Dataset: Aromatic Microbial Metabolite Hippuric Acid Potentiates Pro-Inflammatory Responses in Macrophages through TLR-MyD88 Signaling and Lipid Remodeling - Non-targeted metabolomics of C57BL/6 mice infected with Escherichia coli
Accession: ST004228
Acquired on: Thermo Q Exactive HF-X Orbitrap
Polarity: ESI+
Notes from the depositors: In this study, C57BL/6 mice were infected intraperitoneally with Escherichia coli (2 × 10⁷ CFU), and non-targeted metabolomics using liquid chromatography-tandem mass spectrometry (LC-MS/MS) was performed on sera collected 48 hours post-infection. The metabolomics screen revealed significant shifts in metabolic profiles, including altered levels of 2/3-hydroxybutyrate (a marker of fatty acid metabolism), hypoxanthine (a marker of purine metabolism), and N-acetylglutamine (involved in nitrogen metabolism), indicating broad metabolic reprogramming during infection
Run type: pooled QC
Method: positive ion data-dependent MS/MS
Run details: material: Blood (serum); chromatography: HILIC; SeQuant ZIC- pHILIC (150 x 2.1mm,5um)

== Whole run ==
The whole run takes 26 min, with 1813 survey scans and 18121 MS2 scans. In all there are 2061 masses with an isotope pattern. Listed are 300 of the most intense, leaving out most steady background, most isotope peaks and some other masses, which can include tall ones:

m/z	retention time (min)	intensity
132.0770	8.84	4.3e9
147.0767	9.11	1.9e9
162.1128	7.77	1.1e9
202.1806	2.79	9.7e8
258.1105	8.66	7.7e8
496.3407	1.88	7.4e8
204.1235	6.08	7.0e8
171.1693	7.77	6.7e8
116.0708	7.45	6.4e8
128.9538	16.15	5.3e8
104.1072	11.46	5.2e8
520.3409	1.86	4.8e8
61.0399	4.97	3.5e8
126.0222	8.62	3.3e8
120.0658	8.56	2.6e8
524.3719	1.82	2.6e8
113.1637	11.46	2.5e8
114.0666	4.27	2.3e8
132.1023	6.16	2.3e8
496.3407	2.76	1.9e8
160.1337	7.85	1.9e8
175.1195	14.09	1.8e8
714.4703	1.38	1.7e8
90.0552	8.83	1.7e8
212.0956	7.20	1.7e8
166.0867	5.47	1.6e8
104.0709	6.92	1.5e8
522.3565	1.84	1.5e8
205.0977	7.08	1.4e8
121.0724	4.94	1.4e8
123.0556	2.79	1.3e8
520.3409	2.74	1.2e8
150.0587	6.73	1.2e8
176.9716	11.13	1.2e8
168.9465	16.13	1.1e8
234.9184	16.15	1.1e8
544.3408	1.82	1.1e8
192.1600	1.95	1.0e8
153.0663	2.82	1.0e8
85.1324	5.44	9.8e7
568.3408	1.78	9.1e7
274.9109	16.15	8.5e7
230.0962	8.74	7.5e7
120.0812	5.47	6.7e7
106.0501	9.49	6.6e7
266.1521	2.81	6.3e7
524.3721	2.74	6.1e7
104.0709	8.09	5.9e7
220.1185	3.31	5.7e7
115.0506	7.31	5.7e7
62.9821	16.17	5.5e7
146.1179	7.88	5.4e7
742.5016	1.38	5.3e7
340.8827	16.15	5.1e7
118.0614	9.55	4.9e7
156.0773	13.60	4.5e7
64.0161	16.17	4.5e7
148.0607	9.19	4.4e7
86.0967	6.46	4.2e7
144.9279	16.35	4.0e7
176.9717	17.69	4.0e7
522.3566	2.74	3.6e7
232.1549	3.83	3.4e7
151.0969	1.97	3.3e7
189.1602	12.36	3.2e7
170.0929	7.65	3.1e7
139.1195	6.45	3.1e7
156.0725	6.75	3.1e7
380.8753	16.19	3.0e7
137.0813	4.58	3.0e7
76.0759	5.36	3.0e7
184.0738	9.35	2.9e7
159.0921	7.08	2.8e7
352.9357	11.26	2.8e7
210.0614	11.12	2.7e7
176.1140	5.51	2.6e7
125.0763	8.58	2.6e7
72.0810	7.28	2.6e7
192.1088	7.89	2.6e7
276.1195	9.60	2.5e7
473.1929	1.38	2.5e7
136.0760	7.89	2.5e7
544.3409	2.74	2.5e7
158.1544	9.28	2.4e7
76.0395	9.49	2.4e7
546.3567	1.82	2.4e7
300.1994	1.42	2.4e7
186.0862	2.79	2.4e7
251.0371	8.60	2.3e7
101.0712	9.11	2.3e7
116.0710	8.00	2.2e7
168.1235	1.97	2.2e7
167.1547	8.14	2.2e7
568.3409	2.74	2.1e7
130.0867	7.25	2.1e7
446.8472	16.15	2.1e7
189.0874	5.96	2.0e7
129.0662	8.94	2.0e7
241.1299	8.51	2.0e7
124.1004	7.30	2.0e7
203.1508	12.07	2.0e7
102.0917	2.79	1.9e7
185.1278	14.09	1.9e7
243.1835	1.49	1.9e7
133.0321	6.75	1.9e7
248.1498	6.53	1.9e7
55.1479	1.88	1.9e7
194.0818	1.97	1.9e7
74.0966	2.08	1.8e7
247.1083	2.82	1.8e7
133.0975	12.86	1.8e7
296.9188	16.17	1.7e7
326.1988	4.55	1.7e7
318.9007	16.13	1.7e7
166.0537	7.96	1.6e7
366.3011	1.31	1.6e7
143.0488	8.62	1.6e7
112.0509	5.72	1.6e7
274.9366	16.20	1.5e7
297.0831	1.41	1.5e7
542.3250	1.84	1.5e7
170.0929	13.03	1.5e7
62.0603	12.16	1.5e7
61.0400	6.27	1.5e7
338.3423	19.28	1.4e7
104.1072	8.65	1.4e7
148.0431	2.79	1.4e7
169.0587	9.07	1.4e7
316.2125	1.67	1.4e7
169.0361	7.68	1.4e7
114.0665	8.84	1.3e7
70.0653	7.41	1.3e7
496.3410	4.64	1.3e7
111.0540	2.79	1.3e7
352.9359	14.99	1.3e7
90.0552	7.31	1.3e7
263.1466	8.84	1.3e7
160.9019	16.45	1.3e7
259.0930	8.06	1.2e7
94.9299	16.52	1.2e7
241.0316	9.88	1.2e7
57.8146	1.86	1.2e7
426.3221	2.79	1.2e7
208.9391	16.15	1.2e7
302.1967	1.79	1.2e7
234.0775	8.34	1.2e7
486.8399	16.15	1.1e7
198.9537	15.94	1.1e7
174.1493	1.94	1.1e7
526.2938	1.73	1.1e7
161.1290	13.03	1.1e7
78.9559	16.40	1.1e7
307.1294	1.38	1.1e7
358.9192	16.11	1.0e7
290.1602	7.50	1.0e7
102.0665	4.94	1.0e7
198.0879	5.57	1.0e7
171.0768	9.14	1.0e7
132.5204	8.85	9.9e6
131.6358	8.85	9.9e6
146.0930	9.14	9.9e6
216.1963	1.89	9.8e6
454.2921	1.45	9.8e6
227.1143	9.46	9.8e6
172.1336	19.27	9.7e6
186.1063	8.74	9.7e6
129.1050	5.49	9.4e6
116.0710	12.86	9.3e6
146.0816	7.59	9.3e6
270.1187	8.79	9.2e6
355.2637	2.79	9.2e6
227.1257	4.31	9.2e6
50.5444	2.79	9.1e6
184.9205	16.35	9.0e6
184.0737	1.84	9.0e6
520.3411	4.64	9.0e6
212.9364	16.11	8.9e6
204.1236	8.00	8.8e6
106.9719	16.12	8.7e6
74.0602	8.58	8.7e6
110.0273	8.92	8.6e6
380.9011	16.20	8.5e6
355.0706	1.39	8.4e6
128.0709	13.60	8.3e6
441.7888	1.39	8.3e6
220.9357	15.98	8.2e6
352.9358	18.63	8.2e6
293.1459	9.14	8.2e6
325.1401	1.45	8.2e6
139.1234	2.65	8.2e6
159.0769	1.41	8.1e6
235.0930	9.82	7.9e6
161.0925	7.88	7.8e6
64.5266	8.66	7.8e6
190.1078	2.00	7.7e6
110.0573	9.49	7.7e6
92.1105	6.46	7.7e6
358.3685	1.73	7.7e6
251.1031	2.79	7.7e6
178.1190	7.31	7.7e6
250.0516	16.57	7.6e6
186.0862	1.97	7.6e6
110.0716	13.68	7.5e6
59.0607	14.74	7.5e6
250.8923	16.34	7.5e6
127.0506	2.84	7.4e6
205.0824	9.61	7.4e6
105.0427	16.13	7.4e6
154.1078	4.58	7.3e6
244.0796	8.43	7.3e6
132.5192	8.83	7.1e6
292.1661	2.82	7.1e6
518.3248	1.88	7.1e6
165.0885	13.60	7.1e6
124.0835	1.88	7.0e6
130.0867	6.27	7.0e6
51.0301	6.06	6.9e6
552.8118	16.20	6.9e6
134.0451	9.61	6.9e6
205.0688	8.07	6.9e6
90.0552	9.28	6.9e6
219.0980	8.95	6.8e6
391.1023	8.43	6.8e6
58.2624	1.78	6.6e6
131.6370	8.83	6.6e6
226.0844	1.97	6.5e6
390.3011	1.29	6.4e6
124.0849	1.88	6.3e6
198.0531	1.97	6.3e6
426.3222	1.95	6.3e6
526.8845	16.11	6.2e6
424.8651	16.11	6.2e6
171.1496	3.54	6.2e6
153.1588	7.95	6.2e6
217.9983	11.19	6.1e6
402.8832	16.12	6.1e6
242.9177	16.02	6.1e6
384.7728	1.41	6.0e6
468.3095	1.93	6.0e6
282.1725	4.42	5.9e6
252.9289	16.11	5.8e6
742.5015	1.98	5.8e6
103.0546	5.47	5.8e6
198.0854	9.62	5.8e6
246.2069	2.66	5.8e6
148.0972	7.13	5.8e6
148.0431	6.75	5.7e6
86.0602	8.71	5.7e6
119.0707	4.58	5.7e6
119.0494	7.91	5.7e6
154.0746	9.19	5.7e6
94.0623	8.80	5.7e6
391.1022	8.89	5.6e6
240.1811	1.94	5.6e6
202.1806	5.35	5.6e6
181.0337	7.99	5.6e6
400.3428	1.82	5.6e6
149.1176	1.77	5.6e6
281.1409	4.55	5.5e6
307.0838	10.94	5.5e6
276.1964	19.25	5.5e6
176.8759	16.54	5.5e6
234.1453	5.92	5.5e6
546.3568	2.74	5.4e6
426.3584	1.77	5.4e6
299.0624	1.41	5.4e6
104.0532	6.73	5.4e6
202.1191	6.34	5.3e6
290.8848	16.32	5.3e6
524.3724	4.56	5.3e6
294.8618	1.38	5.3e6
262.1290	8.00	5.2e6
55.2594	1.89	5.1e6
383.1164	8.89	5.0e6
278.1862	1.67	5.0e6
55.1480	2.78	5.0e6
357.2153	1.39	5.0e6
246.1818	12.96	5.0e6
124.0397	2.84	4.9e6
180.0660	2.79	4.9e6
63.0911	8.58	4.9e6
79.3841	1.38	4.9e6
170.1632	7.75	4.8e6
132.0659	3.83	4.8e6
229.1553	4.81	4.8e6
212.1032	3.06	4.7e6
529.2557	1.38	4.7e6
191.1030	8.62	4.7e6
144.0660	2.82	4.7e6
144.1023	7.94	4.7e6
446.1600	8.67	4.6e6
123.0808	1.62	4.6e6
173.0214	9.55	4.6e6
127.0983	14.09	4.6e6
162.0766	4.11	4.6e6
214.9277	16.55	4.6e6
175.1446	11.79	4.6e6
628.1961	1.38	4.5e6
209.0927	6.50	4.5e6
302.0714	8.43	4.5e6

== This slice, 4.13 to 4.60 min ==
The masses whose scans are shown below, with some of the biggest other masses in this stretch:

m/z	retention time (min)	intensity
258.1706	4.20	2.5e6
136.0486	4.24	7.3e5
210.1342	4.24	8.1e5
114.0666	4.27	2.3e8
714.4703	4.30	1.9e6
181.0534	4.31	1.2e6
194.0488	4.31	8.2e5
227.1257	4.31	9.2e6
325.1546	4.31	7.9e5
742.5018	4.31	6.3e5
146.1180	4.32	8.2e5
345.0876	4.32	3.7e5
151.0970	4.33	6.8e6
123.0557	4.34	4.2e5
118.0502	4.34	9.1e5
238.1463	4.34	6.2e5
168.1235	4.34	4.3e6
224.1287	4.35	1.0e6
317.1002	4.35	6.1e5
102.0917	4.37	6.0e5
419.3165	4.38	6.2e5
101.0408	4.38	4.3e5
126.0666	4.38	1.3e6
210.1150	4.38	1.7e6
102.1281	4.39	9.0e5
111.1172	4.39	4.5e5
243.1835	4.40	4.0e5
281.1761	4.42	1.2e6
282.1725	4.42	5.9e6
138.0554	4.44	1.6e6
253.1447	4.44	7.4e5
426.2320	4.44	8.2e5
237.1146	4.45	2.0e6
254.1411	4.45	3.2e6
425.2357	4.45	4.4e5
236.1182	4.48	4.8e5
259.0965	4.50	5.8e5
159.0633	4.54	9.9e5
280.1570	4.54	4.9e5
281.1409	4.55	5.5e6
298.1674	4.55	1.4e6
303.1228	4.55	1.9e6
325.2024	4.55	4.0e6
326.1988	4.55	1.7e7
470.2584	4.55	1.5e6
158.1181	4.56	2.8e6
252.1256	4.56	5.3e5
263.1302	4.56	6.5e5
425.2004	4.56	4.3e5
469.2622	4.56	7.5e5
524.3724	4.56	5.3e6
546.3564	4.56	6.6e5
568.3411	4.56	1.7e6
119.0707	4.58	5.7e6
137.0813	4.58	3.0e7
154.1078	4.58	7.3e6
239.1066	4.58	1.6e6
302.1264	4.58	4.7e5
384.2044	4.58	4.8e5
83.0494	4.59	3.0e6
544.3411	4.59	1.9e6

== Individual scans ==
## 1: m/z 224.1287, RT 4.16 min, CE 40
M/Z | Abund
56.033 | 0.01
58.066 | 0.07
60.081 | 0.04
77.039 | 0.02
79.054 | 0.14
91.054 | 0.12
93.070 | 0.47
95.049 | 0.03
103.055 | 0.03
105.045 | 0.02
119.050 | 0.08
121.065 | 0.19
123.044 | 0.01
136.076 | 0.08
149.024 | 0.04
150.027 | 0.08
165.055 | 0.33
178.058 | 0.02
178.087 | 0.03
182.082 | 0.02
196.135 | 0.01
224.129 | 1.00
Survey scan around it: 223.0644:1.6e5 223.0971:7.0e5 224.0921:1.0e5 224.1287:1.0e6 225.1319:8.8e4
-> Composition C12H18NO3+; not identified further. Confidence 1.00.
Possible structures for C12H18NO3 [M]+ (probability): tyrosine betaine, C[N+](C)(C)C(Cc1ccc(O)cc1)C(=O)O: 0.10 | C[N+](C)(C)CC(OC(=O)O)c1ccccc1 (in silico): 0.05 | other: 0.85
Annotated peaks: 58.066 = C3H8N+ | 60.081 = C3H10N+ | 77.039 = C6H5+ | 79.054 = C6H7+ | 91.054 = C7H7+ | 93.070 = C7H9+ | 95.049 = C6H7O+ | 103.055 = C8H7+ | 119.050 = C8H7O+ | 121.065 = C8H9O+ | 136.076 = C8H10NO+ | 165.055 = C9H9O3+ | 178.087 = C10H12NO2+ | 182.082 = C9H12NO3+ | 224.129 = C12H18NO3+ precursor

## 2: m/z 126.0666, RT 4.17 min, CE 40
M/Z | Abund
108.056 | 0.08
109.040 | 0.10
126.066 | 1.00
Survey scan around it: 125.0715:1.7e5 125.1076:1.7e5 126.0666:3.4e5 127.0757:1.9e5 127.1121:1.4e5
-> C5H8N3O+; most likely C5H7N3O as [M+H]+. No structure assigned. Confidence 0.93.
Possible structures for C5H7N3O [M+H]+ (probability): 5-methylcytosine, Cc1cnc(=O)[nH]c1N: 0.30 | other: 0.70
Annotated peaks: 108.056 = C5H6N3+ | 109.040 = C5H5N2O+ | 126.066 = C5H8N3O+ precursor

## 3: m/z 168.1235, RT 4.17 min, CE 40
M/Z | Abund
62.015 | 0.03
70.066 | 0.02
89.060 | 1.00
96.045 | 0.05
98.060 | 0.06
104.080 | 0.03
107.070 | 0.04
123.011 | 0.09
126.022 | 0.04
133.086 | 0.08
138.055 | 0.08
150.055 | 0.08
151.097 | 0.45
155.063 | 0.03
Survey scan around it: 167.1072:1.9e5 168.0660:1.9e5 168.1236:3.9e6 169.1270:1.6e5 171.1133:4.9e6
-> Tentatively Triethylene glycol, OCCOCCOCCO or a related isomer (C6H14O4, [M+NH4]+). Confidence 0.52. Class: Organooxygen compounds.
Possible structures for C6H14O4 [M+NH4]+ (probability): Triethylene glycol, OCCOCCOCCO: 0.49 | other: 0.51
Annotated peaks: 89.060 = C4H9O2+ | 107.070 = C4H11O3+ | 133.086 = C6H13O3+ | 151.097 = C6H15O4+

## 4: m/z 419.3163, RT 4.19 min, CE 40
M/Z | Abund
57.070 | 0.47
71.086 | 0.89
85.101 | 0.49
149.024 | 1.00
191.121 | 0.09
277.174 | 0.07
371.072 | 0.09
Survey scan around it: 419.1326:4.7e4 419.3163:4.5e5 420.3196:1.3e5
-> Composition C26H43O4+; not identified further. Confidence 1.00. Class: Benzene and substituted derivatives.
Annotated peaks: 57.070 = C4H9+ | 71.086 = C5H11+ | 85.101 = C6H13+ | 149.024 = C8H5O3+

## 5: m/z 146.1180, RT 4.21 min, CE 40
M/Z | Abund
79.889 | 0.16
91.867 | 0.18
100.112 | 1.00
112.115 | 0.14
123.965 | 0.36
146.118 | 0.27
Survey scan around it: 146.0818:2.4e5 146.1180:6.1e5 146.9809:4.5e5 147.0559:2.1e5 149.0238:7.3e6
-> Composition C7H16NO2+; not identified further. Confidence 1.00. Class: Carboxylic acids and derivatives.
Annotated peaks: 100.112 = C6H14N+ | 146.118 = C7H16NO2+ precursor

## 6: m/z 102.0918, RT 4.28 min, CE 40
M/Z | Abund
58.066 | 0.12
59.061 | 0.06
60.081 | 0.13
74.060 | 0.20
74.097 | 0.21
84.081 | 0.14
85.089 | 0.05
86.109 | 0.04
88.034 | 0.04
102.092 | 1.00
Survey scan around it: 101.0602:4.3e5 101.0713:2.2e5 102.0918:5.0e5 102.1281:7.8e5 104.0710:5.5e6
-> Composition C5H12NO+; not identified further. Confidence 1.00.
Annotated peaks: 58.066 = C3H8N+ | 60.081 = C3H10N+ | 74.060 = C3H8NO+ | 74.097 = C4H12N+ | 84.081 = C5H10N+ | 102.092 = C5H12NO+ precursor

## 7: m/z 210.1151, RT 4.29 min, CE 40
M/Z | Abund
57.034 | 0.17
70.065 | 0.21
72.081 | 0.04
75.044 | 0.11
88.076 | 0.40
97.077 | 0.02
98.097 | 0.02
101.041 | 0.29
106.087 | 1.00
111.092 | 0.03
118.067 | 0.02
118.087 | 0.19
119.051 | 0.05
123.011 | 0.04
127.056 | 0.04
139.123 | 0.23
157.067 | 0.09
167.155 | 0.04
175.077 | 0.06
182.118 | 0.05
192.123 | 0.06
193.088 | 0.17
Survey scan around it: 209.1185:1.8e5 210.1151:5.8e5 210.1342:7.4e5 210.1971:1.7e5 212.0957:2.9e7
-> Tentative composition C11H16NO3+. Confidence 0.83. The spectrum may be mixed.
Annotated peaks: 57.034 = C3H5O+ | 70.065 = C4H8N+ | 75.044 = C3H7O2+ | 88.076 = C4H10NO+ | 106.087 = C4H12NO2+ | 118.087 = C5H12NO2+ | 182.118 = C10H16NO2+

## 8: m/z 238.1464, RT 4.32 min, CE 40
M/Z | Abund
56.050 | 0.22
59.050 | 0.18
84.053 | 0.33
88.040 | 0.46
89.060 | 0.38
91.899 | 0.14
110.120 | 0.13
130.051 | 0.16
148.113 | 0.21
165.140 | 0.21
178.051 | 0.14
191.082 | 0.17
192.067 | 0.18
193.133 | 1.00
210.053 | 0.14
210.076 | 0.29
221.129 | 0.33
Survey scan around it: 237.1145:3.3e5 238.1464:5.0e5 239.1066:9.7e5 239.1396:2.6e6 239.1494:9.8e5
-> By mass alone: 130.051 C5H8NO3+, 89.060 C4H9O2+, 59.050 C3H7O+, 56.050 C3H6N+.

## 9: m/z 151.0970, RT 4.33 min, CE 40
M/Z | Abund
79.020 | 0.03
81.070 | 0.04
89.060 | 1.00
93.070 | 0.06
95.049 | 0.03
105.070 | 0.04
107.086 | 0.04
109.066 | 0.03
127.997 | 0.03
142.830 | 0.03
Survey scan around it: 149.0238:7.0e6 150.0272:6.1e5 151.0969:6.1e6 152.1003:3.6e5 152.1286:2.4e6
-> Tentatively Triethylene glycol, OCCOCCOCCO or a related isomer (C6H14O4, [M+H]+). Confidence 0.52. Class: Organooxygen compounds.
Possible structures for C6H14O4 [M+H]+ (probability): Triethylene glycol, OCCOCCOCCO: 0.45 | other: 0.55
Annotated peaks: 89.060 = C4H9O2+

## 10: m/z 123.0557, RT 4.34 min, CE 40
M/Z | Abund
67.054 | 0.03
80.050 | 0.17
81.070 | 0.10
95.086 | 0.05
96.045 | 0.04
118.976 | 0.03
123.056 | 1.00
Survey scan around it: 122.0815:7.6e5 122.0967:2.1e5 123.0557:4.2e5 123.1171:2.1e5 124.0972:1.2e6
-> Tentatively Nicotinamide, NC(=O)c1cccnc1 (C6H6N2O, [M+H]+). Confidence 0.67. Class: Pyridines and derivatives.
Possible structures for C6H6N2O [M+H]+ (probability): Nicotinamide, NC(=O)c1cccnc1: 0.67 | Isonicotinamide, NC(=O)c1ccncc1: 0.18 | other: 0.15
Annotated peaks: 67.054 = C5H7+ | 80.050 = C5H6N+ | 96.045 = C5H6NO+ | 123.056 = C6H7N2O+ precursor

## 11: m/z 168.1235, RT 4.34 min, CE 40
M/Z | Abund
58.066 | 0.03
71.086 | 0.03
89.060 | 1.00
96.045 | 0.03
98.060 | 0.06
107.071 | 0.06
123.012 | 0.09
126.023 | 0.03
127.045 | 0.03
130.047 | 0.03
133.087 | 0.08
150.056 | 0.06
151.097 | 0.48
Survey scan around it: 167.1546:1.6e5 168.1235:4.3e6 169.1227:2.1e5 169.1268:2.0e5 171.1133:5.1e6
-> Tentatively Triethylene glycol, OCCOCCOCCO or a related isomer (C6H14O4, [M+NH4]+). Confidence 0.52. Class: Organooxygen compounds.
Possible structures for C6H14O4 [M+NH4]+ (probability): Triethylene glycol, OCCOCCOCCO: 0.48 | other: 0.52
Annotated peaks: 89.060 = C4H9O2+ | 107.071 = C4H11O3+ | 133.087 = C6H13O3+ | 151.097 = C6H15O4+

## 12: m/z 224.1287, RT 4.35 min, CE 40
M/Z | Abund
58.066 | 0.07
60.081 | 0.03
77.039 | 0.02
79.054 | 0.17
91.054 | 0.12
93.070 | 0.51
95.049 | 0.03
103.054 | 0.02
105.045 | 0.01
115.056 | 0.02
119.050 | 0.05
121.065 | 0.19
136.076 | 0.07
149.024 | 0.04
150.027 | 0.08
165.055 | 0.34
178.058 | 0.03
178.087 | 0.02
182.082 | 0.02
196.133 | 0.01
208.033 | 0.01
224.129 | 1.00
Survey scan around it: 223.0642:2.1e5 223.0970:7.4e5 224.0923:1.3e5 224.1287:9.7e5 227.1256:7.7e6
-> Composition C12H18NO3+; not identified further. Confidence 1.00.
Possible structures for C12H18NO3 [M]+ (probability): tyrosine betaine, C[N+](C)(C)C(Cc1ccc(O)cc1)C(=O)O: 0.10 | C[N+](C)(C)CC(OC(=O)O)c1ccccc1 (in silico): 0.05 | other: 0.85
Annotated peaks: 58.066 = C3H8N+ | 60.081 = C3H10N+ | 77.039 = C6H5+ | 79.054 = C6H7+ | 91.054 = C7H7+ | 93.070 = C7H9+ | 95.049 = C6H7O+ | 119.050 = C8H7O+ | 121.065 = C8H9O+ | 136.076 = C8H10NO+ | 165.055 = C9H9O3+ | 178.087 = C10H12NO2+ | 224.129 = C12H18NO3+ precursor

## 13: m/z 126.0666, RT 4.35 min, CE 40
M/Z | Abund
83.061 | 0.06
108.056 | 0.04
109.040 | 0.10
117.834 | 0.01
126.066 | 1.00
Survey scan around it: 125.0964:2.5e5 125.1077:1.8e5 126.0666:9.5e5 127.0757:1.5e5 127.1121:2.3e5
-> Tentatively 5-methylcytosine, Cc1cnc(=O)[nH]c1N (C5H7N3O, [M+H]+). Confidence 0.52. Class: Diazines.
Possible structures for C5H7N3O [M+H]+ (probability): 5-methylcytosine, Cc1cnc(=O)[nH]c1N: 0.52 | 1-Methylcytosine, Cn1ccc(N)nc1=O: 0.04 | other: 0.44
Annotated peaks: 83.061 = C4H7N2+ | 108.056 = C5H6N3+ | 109.040 = C5H5N2O+ | 126.066 = C5H8N3O+ precursor

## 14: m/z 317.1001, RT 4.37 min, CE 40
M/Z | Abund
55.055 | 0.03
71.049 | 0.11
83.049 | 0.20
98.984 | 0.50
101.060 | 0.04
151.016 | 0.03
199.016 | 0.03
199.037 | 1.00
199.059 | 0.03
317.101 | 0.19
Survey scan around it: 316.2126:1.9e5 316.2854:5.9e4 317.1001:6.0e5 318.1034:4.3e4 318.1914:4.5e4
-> C10H22O9P+; most likely C10H21O9P as [M+H]+. No structure assigned. Confidence 0.84. Class: Organic phosphoric acids and derivatives.
Possible structures (probability): O=P(O)(OCC(CO)(CO)CO)OCC1(CO)COC1 as [M+H]+ (in silico): 0.05 | O=P1(OCC(CO)(CO)CO)OCC(CO)(CO)CO1 as [M+H]+ (in silico): 0.04 | O=P(O)(OCC(CO)(CO)CO)OCC(CO)(CO)CO as [M+H-H2O]+: 0.04 | other: 0.87
Annotated peaks: 71.049 = C4H7O+ | 83.049 = C5H7O+ | 98.984 = H4O4P+ | 101.060 = C5H9O2+ | 199.037 = C5H12O6P+ | 317.101 = C10H22O9P+ precursor

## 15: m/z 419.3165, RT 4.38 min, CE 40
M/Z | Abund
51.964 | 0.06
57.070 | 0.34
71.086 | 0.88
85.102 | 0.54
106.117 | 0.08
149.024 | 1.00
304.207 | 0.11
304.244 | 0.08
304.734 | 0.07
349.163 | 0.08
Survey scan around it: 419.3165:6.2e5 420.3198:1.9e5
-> C26H43O4+; most likely C26H42O4 as [M+H]+. No structure assigned. Confidence 0.97. Class: Benzene and substituted derivatives.
Annotated peaks: 57.070 = C4H9+ | 71.086 = C5H11+ | 85.102 = C6H13+ | 149.024 = C8H5O3+

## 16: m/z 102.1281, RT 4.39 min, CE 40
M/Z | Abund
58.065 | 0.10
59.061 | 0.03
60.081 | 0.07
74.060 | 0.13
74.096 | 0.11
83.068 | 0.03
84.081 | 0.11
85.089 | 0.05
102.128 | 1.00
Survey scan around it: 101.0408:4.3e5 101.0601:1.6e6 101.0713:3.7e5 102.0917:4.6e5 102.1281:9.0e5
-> Composition C6H16N+; not identified further.

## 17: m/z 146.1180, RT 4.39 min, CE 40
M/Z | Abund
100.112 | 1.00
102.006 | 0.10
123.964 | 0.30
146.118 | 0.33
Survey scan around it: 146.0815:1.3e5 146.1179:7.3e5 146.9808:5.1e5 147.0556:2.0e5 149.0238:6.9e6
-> Composition C7H16NO2+; not identified further. Confidence 1.00. Class: Carboxylic acids and derivatives.
Annotated peaks: 100.112 = C6H14N+ | 146.118 = C7H16NO2+ precursor

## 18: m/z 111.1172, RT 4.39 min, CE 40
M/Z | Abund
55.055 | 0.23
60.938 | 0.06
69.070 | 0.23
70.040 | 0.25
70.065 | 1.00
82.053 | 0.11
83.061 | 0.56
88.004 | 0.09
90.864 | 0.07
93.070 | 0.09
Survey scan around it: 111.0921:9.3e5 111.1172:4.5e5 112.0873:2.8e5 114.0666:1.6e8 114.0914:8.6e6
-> By mass alone: 69.070 C5H9+, 55.055 C4H7+. The spectrum may be mixed.

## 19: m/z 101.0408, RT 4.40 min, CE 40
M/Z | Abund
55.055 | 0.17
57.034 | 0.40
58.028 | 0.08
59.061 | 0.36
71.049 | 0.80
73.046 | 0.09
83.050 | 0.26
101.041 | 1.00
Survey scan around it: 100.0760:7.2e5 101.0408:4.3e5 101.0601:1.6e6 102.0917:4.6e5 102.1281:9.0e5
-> By mass alone: 55.055 C4H7+. The spectrum may be mixed.

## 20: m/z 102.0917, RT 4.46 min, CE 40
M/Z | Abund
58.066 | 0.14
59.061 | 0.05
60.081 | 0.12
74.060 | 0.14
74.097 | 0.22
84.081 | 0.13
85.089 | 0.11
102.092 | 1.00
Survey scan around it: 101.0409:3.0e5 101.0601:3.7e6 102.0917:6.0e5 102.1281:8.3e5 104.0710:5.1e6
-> Composition C5H12NO+; not identified further. Confidence 1.00.
Annotated peaks: 58.066 = C3H8N+ | 60.081 = C3H10N+ | 74.060 = C3H8NO+ | 74.097 = C4H12N+ | 84.081 = C5H10N+ | 102.092 = C5H12NO+ precursor

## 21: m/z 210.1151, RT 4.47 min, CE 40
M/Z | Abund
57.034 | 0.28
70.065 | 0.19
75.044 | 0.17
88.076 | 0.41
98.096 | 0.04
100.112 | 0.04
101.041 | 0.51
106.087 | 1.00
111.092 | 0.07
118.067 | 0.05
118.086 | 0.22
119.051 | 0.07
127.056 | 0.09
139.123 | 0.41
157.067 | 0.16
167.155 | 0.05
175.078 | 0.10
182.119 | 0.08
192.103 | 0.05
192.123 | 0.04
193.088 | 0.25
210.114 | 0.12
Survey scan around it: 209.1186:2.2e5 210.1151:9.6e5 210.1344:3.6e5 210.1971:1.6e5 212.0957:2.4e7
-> Tentative composition C11H16NO3+. Confidence 0.83.
Annotated peaks: 57.034 = C3H5O+ | 70.065 = C4H8N+ | 75.044 = C3H7O2+ | 88.076 = C4H10NO+ | 98.096 = C6H12N+ | 106.087 = C4H12NO2+ | 118.086 = C5H12NO2+ | 182.119 = C10H16NO2+ | 192.103 = C11H14NO2+ | 210.114 = C11H16NO3+ precursor

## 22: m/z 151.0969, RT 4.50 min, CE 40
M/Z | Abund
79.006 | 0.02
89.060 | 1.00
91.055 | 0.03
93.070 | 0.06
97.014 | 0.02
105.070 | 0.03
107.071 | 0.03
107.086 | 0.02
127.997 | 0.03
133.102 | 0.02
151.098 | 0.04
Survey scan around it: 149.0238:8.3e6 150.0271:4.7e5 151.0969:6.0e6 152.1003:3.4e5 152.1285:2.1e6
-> Tentatively Triethylene glycol, OCCOCCOCCO or a related isomer (C6H14O4, [M+H]+). Confidence 0.52. Class: Organooxygen compounds.
Possible structures for C6H14O4 [M+H]+ (probability): Triethylene glycol, OCCOCCOCCO: 0.45 | other: 0.55
Annotated peaks: 89.060 = C4H9O2+ | 151.098 = C6H15O4+ precursor

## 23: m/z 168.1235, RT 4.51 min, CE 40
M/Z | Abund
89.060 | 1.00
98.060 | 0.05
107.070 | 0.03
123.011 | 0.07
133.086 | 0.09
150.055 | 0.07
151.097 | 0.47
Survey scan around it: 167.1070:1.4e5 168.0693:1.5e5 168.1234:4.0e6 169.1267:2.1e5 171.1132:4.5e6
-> Tentatively Triethylene glycol, OCCOCCOCCO or a related isomer (C6H14O4, [M+NH4]+). Confidence 0.52. Class: Organooxygen compounds.
Possible structures for C6H14O4 [M+NH4]+ (probability): Triethylene glycol, OCCOCCOCCO: 0.49 | other: 0.51
Annotated peaks: 89.060 = C4H9O2+ | 133.086 = C6H13O3+ | 151.097 = C6H15O4+

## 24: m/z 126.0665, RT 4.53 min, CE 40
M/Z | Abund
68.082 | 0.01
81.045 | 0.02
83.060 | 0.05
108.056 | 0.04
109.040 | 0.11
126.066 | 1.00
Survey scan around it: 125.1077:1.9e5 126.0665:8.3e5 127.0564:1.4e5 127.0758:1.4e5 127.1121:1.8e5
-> Tentatively 5-methylcytosine, Cc1cnc(=O)[nH]c1N (C5H7N3O, [M+H]+). Confidence 0.52. Class: Diazines.
Possible structures for C5H7N3O [M+H]+ (probability): 5-methylcytosine, Cc1cnc(=O)[nH]c1N: 0.52 | 1-Methylcytosine, Cn1ccc(N)nc1=O: 0.04 | other: 0.44
Annotated peaks: 81.045 = C4H5N2+ | 83.060 = C4H7N2+ | 108.056 = C5H6N3+ | 109.040 = C5H5N2O+ | 126.066 = C5H8N3O+ precursor

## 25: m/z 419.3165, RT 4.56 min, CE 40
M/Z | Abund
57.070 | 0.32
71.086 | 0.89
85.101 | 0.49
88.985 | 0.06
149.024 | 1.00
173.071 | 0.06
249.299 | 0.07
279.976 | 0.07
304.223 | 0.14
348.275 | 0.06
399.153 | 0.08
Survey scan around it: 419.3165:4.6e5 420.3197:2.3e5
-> C26H43O4+; most likely C26H42O4 as [M+H]+. No structure assigned. Confidence 0.96. Class: Benzene and substituted derivatives.
Annotated peaks: 57.070 = C4H9+ | 71.086 = C5H11+ | 85.101 = C6H13+ | 149.024 = C8H5O3+

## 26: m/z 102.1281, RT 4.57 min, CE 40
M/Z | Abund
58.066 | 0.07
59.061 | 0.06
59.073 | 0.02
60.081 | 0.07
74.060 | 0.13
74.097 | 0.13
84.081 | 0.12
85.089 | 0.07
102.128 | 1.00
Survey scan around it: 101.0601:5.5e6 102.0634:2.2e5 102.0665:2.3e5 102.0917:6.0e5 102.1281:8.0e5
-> Composition C6H16N+; not identified further. The spectrum may be mixed.

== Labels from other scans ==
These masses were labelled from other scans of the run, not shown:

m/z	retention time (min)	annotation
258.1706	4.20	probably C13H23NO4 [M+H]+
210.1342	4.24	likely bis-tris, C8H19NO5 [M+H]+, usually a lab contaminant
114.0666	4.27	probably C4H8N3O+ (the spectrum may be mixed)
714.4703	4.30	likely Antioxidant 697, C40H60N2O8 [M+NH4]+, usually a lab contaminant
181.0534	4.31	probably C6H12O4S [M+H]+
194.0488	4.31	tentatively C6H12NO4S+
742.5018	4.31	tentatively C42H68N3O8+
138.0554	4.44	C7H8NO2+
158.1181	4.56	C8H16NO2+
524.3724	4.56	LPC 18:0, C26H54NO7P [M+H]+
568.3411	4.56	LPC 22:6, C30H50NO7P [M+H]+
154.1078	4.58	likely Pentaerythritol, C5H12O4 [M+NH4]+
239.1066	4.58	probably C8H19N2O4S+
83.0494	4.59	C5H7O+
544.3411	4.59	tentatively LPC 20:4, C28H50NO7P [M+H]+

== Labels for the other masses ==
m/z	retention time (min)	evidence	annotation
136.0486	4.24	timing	probably [M+Na]+ of the molecule that gives 114.0666 (C4H7N3O)
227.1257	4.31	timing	probably [2M+H]+ of the molecule that gives 114.0666 (C4H7N3O)
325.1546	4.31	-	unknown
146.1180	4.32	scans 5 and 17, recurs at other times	C7H16NO2+ (perhaps background, or a peak's tail)
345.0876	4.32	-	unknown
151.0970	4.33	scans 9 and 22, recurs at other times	tentatively Triethylene glycol or an isomer, C6H14O4 [M+H]+, usually a lab contaminant (perhaps background, or a peak's tail)
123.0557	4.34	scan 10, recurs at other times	tentatively Nicotinamide, C6H6N2O [M+H]+ (perhaps background, or a peak's tail)
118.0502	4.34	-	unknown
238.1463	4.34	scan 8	unknown
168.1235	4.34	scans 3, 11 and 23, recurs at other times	tentatively Triethylene glycol or an isomer, C6H14O4 [M+NH4]+, usually a lab contaminant (perhaps background, or a peak's tail)
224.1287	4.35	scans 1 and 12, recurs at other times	C12H18NO3+ (perhaps background, or a peak's tail)
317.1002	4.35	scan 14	probably C10H21O9P [M+H]+
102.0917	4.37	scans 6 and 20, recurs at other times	C5H12NO+ (perhaps background, or a peak's tail)
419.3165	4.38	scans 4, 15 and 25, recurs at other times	probably C26H42O4 [M+H]+ (perhaps background, or a peak's tail)
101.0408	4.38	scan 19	unknown
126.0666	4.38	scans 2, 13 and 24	tentatively 5-methylcytosine, C5H7N3O [M+H]+
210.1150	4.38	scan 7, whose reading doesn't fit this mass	unknown
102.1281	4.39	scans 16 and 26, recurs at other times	probably C6H16N+ (perhaps background, or a peak's tail)
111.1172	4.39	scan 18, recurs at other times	unknown (perhaps background, or a peak's tail)
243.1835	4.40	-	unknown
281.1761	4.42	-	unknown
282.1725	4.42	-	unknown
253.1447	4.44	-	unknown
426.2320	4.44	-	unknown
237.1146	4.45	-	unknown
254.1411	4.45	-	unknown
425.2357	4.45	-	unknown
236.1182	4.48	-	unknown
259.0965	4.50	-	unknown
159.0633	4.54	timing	probably [M+Na]+ of the molecule that gives 154.1078 (likely Pentaerythritol)
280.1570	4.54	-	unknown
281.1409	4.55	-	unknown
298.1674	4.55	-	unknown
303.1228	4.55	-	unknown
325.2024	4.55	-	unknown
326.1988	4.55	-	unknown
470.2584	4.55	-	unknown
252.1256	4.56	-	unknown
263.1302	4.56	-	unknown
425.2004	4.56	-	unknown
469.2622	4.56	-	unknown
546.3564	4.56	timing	probably [M+Na]+ of the molecule that gives 524.3724 (LPC 18:0)
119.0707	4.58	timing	probably [M+H-H2O]+ of the molecule that gives 154.1078 (likely Pentaerythritol)
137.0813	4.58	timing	probably [M+H]+ of the molecule that gives 154.1078 (likely Pentaerythritol)
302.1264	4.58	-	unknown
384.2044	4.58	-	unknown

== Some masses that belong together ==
- At 4.27 min, 3 masses probably come from one molecule, C4H7N3O: 114.0666 [M+H]+, 136.0486 [M+Na]+ and 227.1257 [2M+H]+.
- At 4.56 min, 2 masses probably come from one molecule, LPC 18:0 (C26H54NO7P): 524.3724 [M+H]+ and 546.3564 [M+Na]+.
- At 4.58 min, 4 masses probably come from one molecule, likely Pentaerythritol (C5H12O4): 154.1078 [M+NH4]+, 137.0813 [M+H]+, 159.0633 [M+Na]+ and 119.0707 [M+H-H2O]+.